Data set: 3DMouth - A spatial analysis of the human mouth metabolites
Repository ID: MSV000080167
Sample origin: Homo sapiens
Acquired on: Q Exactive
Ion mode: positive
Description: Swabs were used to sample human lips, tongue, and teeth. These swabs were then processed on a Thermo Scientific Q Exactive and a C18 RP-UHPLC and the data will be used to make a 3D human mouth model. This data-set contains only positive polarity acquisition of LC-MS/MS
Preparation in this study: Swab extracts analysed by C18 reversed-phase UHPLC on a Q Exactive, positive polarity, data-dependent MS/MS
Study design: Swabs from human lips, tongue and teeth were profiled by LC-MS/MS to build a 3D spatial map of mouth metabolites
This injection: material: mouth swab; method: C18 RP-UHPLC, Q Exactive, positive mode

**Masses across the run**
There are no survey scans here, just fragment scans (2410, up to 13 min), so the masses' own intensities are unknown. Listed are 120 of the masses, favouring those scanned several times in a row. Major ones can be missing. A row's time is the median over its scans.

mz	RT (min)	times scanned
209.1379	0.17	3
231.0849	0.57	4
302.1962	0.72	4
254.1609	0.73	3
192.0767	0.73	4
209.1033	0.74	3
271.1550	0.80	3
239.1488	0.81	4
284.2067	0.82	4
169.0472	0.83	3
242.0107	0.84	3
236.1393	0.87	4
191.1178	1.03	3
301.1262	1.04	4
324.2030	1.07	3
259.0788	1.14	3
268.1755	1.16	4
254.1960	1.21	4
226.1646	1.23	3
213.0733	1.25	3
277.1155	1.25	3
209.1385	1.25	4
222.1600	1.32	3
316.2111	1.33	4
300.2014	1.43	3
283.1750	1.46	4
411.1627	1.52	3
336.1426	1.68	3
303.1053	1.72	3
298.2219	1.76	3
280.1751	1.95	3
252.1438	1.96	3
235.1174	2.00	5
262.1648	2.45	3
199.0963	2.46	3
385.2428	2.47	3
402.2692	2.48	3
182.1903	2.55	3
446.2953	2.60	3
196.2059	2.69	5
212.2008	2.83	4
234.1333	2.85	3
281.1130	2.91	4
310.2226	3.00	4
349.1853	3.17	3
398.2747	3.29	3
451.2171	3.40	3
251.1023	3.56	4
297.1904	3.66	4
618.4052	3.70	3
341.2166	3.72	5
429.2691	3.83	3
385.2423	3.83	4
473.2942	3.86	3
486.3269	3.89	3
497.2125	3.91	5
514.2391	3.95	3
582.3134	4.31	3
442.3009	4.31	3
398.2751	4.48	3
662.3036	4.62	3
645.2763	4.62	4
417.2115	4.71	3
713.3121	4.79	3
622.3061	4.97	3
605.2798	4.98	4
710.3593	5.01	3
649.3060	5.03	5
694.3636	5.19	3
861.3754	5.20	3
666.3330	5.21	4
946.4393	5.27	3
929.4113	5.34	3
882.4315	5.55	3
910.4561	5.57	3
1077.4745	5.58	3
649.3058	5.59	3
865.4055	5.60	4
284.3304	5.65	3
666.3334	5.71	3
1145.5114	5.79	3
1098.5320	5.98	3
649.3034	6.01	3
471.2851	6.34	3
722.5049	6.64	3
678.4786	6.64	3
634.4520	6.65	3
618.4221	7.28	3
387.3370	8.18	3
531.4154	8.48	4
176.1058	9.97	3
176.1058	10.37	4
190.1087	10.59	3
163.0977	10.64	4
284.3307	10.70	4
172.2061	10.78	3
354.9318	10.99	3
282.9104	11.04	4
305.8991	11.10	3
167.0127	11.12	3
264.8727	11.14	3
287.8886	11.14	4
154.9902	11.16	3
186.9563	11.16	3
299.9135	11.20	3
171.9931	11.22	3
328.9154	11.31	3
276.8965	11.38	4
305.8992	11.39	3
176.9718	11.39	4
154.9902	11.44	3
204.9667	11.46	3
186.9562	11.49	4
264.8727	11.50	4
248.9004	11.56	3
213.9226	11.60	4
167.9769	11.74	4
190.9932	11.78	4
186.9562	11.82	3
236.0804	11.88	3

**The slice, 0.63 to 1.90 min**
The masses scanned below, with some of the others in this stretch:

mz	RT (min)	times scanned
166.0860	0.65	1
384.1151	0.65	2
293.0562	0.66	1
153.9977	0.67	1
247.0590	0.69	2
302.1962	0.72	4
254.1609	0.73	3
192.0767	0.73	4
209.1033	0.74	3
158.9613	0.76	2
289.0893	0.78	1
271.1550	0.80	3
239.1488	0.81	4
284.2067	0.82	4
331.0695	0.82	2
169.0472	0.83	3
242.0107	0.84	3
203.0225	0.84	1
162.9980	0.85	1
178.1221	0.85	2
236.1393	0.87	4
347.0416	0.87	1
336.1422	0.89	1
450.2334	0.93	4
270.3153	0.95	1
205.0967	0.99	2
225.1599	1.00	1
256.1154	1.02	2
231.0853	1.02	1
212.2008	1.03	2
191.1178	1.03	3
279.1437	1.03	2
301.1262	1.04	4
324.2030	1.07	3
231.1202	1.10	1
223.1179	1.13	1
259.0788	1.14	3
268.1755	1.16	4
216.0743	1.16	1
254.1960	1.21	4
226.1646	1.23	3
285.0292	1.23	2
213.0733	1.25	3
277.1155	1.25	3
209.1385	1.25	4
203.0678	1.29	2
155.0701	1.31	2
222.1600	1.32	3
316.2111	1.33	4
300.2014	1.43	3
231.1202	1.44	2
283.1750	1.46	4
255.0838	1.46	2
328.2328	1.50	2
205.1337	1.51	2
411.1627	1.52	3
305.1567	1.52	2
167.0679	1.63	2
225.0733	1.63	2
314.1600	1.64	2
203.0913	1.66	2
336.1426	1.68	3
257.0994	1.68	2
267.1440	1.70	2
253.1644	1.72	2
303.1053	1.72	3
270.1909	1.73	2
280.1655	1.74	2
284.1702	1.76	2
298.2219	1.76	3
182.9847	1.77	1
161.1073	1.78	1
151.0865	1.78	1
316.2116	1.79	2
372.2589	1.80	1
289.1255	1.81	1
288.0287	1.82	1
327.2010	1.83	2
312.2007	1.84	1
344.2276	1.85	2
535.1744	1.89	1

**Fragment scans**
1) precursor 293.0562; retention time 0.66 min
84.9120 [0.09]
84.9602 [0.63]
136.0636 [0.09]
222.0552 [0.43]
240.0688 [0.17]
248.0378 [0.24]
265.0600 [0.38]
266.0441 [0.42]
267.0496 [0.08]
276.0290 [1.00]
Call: Reads as iron adduct ion (FeC10H18N2O3Na+).

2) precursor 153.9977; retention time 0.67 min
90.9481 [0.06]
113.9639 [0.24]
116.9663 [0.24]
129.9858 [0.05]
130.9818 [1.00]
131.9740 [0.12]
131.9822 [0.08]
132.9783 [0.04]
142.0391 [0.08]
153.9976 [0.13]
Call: Likely inorganic or metal-containing ion.

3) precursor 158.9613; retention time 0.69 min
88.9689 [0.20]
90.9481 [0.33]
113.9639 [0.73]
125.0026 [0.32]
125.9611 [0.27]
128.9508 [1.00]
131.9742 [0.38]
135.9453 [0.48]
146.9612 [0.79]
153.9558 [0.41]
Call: Likely salt cluster ion.

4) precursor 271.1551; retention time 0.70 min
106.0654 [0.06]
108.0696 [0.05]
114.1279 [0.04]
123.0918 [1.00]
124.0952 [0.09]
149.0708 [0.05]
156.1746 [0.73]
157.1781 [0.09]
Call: Best ion formula, uncertain: C15H19N4O+. A better scan would help confirm this.
Chance of each structure for C15H18N4O [M+H]+: 1,3-bis(5-amino-2-methylphenyl)urea, Cc1ccc(N)cc1NC(=O)Nc1cc(N)ccc1C: 0.23 | 1,3-bis(3-amino-4-methylphenyl)urea, Cc1ccc(NC(=O)Nc2ccc(C)c(N)c2)cc1N: 0.06 | other: 0.71
Peak assignments: 106.0654 C7H8N+ | 123.0918 C7H11N2+ | 149.0708 C8H9N2O+

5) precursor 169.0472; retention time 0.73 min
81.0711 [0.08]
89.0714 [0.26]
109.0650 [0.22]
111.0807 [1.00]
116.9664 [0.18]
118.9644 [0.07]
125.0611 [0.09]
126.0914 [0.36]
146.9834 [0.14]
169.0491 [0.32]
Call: Best ion formula, uncertain: C6H10NaO4+. Much of the strong signal is not assigned to this ion.

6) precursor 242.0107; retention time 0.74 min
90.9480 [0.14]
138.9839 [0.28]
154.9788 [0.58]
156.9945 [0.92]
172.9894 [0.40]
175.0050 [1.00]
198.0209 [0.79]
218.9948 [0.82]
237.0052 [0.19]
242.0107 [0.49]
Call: Reads as iron adduct ion (FeC8H12NO4+).

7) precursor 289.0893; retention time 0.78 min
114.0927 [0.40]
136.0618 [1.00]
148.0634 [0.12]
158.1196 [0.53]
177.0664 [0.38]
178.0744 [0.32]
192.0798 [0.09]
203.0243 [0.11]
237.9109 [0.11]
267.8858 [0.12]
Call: Formula: undetermined. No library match.

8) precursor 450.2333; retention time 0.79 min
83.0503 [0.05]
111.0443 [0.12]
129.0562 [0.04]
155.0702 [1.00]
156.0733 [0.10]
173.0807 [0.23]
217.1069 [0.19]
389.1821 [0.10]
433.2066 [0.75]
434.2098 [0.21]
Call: [M+NH4]+ of C20H32O10, probably 1,4,7,14,17,20-hexaoxacyclohexacosane-8,13,21,26-tetrone, O=C1CCCCC(=O)OCCOCCOC(=O)CCCCC(=O)OCCOCCO1.
Chance of each structure for C20H32O10 [M+NH4]+: 1,4,7,14,17,20-hexaoxacyclohexacosane-8,13,21,26-tetrone, O=C1CCCCC(=O)OCCOCCOC(=O)CCCCC(=O)OCCOCCO1: 0.74 | other: 0.26
Peak assignments: 83.0503 C5H7O+ | 111.0443 C6H7O2+ | 217.1069 C10H17O5+ | 389.1821 C18H29O9+ | 433.2066 C20H33O10+

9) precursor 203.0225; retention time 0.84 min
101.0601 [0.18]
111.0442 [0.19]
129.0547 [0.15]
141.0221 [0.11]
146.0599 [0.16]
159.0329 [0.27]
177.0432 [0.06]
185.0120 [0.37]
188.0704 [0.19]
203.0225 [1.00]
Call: Mass differences fit H2O to 185.0120, CO2 to 159.0329. Formula: undetermined. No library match.

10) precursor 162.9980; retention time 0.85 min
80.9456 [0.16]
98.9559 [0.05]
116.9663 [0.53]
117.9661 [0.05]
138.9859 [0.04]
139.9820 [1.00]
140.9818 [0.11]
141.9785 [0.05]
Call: Likely inorganic or metal-containing ion.

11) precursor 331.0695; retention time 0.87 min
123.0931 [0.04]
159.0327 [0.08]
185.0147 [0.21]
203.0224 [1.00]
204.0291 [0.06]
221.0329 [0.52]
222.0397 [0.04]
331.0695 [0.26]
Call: Formula candidates: C12H16N2O7P+ 0.17; C11H15N4O6S+ 0.11. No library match.

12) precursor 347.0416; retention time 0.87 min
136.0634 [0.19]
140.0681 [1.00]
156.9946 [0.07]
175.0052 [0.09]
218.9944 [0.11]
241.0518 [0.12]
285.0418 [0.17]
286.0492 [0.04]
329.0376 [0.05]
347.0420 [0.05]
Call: Reads as iron adduct ion (FeC12H19O8+). A better scan would help confirm this.

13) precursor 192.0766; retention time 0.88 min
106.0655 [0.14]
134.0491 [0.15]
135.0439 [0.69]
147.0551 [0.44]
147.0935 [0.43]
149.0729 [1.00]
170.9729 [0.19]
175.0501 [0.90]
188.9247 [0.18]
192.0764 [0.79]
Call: Ion formula C9H10N3O2+; adduct and structure open. A better scan would help confirm this.

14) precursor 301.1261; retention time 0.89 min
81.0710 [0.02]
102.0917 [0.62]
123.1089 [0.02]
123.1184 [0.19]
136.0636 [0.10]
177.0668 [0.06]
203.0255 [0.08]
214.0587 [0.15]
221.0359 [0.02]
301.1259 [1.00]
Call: Ion C13H18N4NaO3+, likely [M+Na]+ of C13H18N4O3; structure open. This ion alone may not settle the call.
Peak assignments: 102.0917 C5H12NO+ | 136.0636 C7H8N2O+• | 214.0587 C9H9N3NaO2+ | 301.1259 C13H18N4NaO3+ (precursor)

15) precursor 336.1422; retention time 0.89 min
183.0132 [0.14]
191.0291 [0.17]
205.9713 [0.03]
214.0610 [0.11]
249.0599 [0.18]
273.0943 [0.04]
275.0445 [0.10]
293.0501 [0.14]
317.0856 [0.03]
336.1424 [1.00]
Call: Reads as calcium adduct ion (CaC17H28O2S+).

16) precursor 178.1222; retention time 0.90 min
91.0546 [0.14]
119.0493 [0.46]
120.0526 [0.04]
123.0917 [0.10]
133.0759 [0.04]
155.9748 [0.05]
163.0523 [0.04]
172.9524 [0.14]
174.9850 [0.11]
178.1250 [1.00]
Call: Mass differences fit C3H9N to 119.0493. By mass alone: 123.0917 C7H11N2+, 91.0546 C7H7+. Commonly read as 91.0546 (benzyl or tropylium), though other structures fit. Formula candidates: C11H16NO+ 0.10. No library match.

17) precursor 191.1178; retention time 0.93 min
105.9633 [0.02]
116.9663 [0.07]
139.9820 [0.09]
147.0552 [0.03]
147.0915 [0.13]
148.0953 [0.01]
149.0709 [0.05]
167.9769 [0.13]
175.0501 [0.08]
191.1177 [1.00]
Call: Best ion formula, uncertain: C11H15N2O+. A better scan would help confirm this.

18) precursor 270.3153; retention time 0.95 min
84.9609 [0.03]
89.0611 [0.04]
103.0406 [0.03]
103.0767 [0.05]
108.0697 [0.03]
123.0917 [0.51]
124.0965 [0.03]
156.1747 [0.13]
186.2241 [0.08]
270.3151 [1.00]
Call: Best ion formula, uncertain: C18H40N+. A better scan would help confirm this.

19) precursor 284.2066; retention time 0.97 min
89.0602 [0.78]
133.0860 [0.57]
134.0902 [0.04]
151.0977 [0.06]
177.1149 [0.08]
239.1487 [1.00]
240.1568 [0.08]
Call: [M+NH4]+ of C12H26O6; best candidate, uncertain: 3,6,9,12,15-Pentaoxaheptadecan-1-ol, CCOCCOCCOCCOCCOCCO. Likely class: Organooxygen compounds.
Chance of each structure for C12H26O6 [M+NH4]+: 3,6,9,12,15-Pentaoxaheptadecan-1-ol, CCOCCOCCOCCOCCOCCO: 0.55 | other: 0.45
Peak assignments: 89.0602 C4H9O2+ | 151.0977 C6H15O4+ | 239.1487 C10H23O6+

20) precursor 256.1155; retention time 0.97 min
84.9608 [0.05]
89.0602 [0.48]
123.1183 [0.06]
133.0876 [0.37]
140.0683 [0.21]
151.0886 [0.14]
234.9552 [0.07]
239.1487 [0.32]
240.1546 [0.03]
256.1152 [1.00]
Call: Ion C10H19NNaO5+, likely [M+Na]+ of C10H19NO5; structure open. A better scan would help confirm this.
Peak assignments: 89.0602 C4H9O2+ | 140.0683 C5H11NNaO2+ | 256.1152 C10H19NNaO5+ (precursor)

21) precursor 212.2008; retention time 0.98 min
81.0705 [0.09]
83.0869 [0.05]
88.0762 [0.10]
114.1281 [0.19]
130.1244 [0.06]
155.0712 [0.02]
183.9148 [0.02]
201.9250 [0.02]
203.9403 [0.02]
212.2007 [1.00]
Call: Ion C13H26NO+, likely [M+H]+ of C13H25NO; structure open. A better scan would help confirm this.
Peak assignments: 81.0705 C6H9+ | 83.0869 C6H11+ | 88.0762 C4H10NO+ | 114.1281 C7H16N+ | 212.2007 C13H26NO+ (precursor)

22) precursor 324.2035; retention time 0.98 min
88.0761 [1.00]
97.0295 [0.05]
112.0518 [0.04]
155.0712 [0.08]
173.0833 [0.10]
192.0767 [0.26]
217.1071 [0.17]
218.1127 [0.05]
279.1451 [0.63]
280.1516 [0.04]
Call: Mass differences fit C2H7N to 279.1451. By mass alone: 88.0761 C4H10NO+. Formula: undetermined. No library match.

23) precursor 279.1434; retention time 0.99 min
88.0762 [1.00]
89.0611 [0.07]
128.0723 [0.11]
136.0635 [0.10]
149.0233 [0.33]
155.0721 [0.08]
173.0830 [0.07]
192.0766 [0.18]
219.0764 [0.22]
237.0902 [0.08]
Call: Elutes with scan 14, and together they fit one molecule, C13H18N4O3, as [M+Na]+ there and [M+H]+ here. The ion is then C13H19N4O3+.
Peak assignments: 88.0762 C4H10NO+ | 149.0233 C8H5O3+ | 192.0766 C9H10N3O2+ | 219.0764 C11H11N2O3+

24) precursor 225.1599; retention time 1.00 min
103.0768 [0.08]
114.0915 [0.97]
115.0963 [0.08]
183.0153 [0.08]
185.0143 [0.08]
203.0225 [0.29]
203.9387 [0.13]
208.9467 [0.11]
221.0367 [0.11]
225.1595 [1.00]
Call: Best ion formula, uncertain: C12H21N2O2+.
Peak assignments: 114.0915 C6H12NO+ | 225.1595 C12H21N2O2+ (precursor)

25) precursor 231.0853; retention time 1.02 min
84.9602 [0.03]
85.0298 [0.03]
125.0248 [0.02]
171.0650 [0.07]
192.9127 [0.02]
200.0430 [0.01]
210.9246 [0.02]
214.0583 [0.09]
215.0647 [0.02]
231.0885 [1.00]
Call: Mass differences fit NH3 to 214.0583, CH5N to 200.0430, C2H4O2 to 171.0650. Formula candidates: C9H12N4NaO2+ 0.26. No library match.

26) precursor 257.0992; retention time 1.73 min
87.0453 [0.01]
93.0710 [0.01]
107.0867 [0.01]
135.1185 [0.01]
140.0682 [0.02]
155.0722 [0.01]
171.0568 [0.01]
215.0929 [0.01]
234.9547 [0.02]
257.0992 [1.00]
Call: Best ion formula, uncertain: C10H18NaO6+. This ion alone may not settle the call.

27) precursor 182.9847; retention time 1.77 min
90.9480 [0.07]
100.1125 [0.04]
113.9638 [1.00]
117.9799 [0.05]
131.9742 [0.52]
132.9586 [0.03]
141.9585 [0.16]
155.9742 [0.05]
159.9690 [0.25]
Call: Likely inorganic or metal-containing ion.

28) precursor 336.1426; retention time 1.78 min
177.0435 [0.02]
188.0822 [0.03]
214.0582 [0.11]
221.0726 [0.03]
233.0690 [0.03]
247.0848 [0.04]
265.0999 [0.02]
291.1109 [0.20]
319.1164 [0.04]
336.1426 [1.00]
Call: Best ion formula, uncertain: C16H19N5NaO2+. A better scan would help confirm this.
Peak assignments: 177.0435 C10H6N2Na+ | 188.0822 C10H10N3O+ | 214.0582 C9H9N3NaO2+ | 221.0726 C14H9N2O+ | 233.0690 C13H10N2NaO+ | 247.0848 C14H12N2NaO+ | 319.1164 C16H16N4NaO2+ | 336.1426 C16H19N5NaO2+ (precursor)

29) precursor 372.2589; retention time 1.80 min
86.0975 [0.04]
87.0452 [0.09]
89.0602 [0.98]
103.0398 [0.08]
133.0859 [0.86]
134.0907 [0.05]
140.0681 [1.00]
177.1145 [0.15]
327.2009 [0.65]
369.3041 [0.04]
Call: Ion C16H38NO8+, likely [M+NH4]+ of C16H34O8; structure open. Likely class: Organooxygen compounds. A better scan would help confirm this.
Chance of each structure for C16H34O8 [M+NH4]+: CCOCCOCCOCCOCCOCCOCCOCCO: 0.16 | other: 0.84
Peak assignments: 87.0452 C4H7O2+ | 89.0602 C4H9O2+ | 103.0398 C4H7O3+ | 177.1145 C11H15NO+• | 327.2009 C14H31O8+

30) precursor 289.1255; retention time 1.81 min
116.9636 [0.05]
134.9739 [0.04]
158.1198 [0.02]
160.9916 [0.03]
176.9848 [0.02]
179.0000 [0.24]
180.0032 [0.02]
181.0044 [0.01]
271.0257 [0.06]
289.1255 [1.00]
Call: Best ion formula, uncertain: C11H22NaO7+. This ion alone may not settle the call.

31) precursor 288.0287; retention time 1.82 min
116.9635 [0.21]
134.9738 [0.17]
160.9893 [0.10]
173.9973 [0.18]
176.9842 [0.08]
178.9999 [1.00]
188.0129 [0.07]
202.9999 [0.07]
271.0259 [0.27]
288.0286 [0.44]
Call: Reads as iron adduct ion (FeC10H16O6+).

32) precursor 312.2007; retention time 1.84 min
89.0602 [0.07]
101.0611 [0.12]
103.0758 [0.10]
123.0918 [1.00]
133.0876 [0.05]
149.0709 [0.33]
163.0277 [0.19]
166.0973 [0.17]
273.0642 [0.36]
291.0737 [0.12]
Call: By mass alone: 123.0918 C7H11N2+, 101.0611 C5H9O2+, 89.0602 C4H9O2+. Formula: undetermined. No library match.

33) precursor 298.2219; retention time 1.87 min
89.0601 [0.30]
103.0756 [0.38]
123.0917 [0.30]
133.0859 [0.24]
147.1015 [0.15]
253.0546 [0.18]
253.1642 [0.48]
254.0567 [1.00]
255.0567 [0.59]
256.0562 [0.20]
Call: Best ion formula, uncertain: C13H32NO6+. A better scan would help confirm this. Much of the strong signal is not assigned to this ion.

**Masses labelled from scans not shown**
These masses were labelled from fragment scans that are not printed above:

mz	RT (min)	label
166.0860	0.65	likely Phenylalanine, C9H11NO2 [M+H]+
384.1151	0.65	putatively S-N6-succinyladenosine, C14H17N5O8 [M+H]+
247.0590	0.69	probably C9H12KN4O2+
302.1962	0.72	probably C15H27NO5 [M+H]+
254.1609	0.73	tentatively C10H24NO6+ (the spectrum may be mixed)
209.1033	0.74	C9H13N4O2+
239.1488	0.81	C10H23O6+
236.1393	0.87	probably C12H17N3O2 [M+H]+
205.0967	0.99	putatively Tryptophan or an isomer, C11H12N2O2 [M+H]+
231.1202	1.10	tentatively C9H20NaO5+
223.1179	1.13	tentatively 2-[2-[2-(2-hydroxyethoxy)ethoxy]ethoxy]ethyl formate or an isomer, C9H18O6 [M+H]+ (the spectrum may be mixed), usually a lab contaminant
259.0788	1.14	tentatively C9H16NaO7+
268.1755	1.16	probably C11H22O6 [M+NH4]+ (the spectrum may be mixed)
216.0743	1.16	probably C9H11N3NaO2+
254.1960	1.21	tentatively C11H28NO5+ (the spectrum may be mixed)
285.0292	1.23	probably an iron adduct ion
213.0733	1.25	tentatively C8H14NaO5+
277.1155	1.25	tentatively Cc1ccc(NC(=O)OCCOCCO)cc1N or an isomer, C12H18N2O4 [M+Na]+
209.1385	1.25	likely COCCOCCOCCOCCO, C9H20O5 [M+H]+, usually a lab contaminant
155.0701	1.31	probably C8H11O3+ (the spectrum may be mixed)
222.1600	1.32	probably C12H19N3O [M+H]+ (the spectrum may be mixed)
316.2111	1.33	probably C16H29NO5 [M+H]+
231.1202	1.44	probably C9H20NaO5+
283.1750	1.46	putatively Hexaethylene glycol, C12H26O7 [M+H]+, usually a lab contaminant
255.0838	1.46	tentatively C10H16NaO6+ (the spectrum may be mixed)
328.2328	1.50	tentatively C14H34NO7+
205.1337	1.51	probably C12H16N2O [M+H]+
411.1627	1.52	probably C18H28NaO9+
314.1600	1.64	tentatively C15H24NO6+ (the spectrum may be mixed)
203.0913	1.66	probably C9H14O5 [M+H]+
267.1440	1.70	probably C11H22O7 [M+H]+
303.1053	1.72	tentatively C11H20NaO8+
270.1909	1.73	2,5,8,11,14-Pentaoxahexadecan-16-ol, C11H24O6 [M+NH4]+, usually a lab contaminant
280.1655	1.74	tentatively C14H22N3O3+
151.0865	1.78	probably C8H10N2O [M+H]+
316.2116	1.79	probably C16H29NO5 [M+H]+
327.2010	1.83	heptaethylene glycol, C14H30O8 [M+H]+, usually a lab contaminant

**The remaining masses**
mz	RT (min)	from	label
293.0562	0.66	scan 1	probably an iron adduct ion
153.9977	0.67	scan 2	probably an inorganic or metal-containing ion
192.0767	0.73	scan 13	probably C9H10N3O2+
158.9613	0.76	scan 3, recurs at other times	probably a salt cluster ion (perhaps background, or a peak's tail)
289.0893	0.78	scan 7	not assigned
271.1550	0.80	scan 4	tentatively C15H19N4O+
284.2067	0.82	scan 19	tentatively 3,6,9,12,15-Pentaoxaheptadecan-1-ol, C12H26O6 [M+NH4]+, usually a lab contaminant
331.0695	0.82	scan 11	not assigned
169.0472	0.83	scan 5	tentatively C6H10NaO4+ (the spectrum may be mixed)
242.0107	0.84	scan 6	probably an iron adduct ion
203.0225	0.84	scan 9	not assigned
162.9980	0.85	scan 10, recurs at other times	probably an inorganic or metal-containing ion (perhaps background, or a peak's tail)
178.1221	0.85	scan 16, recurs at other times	not assigned (perhaps background, or a peak's tail)
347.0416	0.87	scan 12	probably an iron adduct ion
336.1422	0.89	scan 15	probably a calcium adduct ion
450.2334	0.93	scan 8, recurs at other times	likely 1,4,7,14,17,20-hexaoxacyclohexacosane-8,13,21,26-tetrone, C20H32O10 [M+NH4]+, usually a lab contaminant (perhaps background, or a peak's tail)
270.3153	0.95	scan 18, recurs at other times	tentatively C18H40N+ (perhaps background, or a peak's tail)
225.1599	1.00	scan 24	tentatively C12H21N2O2+
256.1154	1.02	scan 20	probably C10H19NO5 [M+Na]+
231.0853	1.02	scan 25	not assigned
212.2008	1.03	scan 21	probably C13H25NO [M+H]+
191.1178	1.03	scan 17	tentatively C11H15N2O+
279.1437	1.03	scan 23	probably C13H18N4O3 [M+H]+
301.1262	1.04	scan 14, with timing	probably [M+Na]+ of the molecule that gives 279.1437 (C13H18N4O3)
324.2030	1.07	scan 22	not assigned
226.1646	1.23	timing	probably [M+NH4]+ of the molecule that gives 209.1385 (likely COCCOCCOCCOCCO), usually a lab contaminant
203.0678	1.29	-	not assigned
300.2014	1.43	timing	probably [M+NH4]+ of the molecule that gives 283.1750 (putatively Hexaethylene glycol), usually a lab contaminant
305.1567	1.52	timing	probably [M+Na]+ of the molecule that gives 283.1750 (putatively Hexaethylene glycol), usually a lab contaminant
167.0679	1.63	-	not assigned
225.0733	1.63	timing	probably [M+Na]+ of the molecule that gives 203.0913 (C9H14O5)
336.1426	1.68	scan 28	tentatively C16H19N5NaO2+
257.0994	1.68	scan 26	tentatively C10H18NaO6+
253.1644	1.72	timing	probably [M+H]+ of the molecule that gives 270.1909 (2,5,8,11,14-Pentaoxahexadecan-16-ol), usually a lab contaminant
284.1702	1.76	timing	probably [M+NH4]+ of the molecule that gives 267.1440 (C11H22O7)
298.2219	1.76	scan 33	tentatively C13H32NO6+ (the spectrum may be mixed), in a PEG-type series, so probably a contaminant
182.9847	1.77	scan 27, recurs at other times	probably an inorganic or metal-containing ion (perhaps background, or a peak's tail)
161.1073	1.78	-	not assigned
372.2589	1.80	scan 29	probably C16H34O8 [M+NH4]+
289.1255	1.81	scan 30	tentatively C11H22NaO7+
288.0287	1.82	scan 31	probably an iron adduct ion
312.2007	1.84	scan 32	not assigned
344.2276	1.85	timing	probably [M+NH4]+ of the molecule that gives 327.2010 (heptaethylene glycol), usually a lab contaminant
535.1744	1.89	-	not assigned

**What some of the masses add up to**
- At 1.03 min, 2 masses probably come from one molecule, C13H18N4O3: 279.1437 [M+H]+ and 301.1262 [M+Na]+.
- At 1.25 min, 2 masses probably come from one molecule, likely COCCOCCOCCOCCO (C9H20O5), usually a lab contaminant: 209.1385 [M+H]+ and 226.1646 [M+NH4]+.
- At 1.46 min, 3 masses probably come from one molecule, putatively Hexaethylene glycol (C12H26O7), usually a lab contaminant: 283.1750 [M+H]+, 305.1567 [M+Na]+ and 300.2014 [M+NH4]+.
- At 1.66 min, 2 masses probably come from one molecule, C9H14O5: 203.0913 [M+H]+ and 225.0733 [M+Na]+.
- At 1.70 min, 2 masses probably come from one molecule, C11H22O7: 267.1440 [M+H]+ and 284.1702 [M+NH4]+.
- At 1.73 min, 2 masses probably come from one molecule, 2,5,8,11,14-Pentaoxahexadecan-16-ol (C11H24O6), usually a lab contaminant: 270.1909 [M+NH4]+ and 253.1644 [M+H]+.
- At 1.83 min, 2 masses probably come from one molecule, heptaethylene glycol (C14H30O8), usually a lab contaminant: 327.2010 [M+H]+ and 344.2276 [M+NH4]+.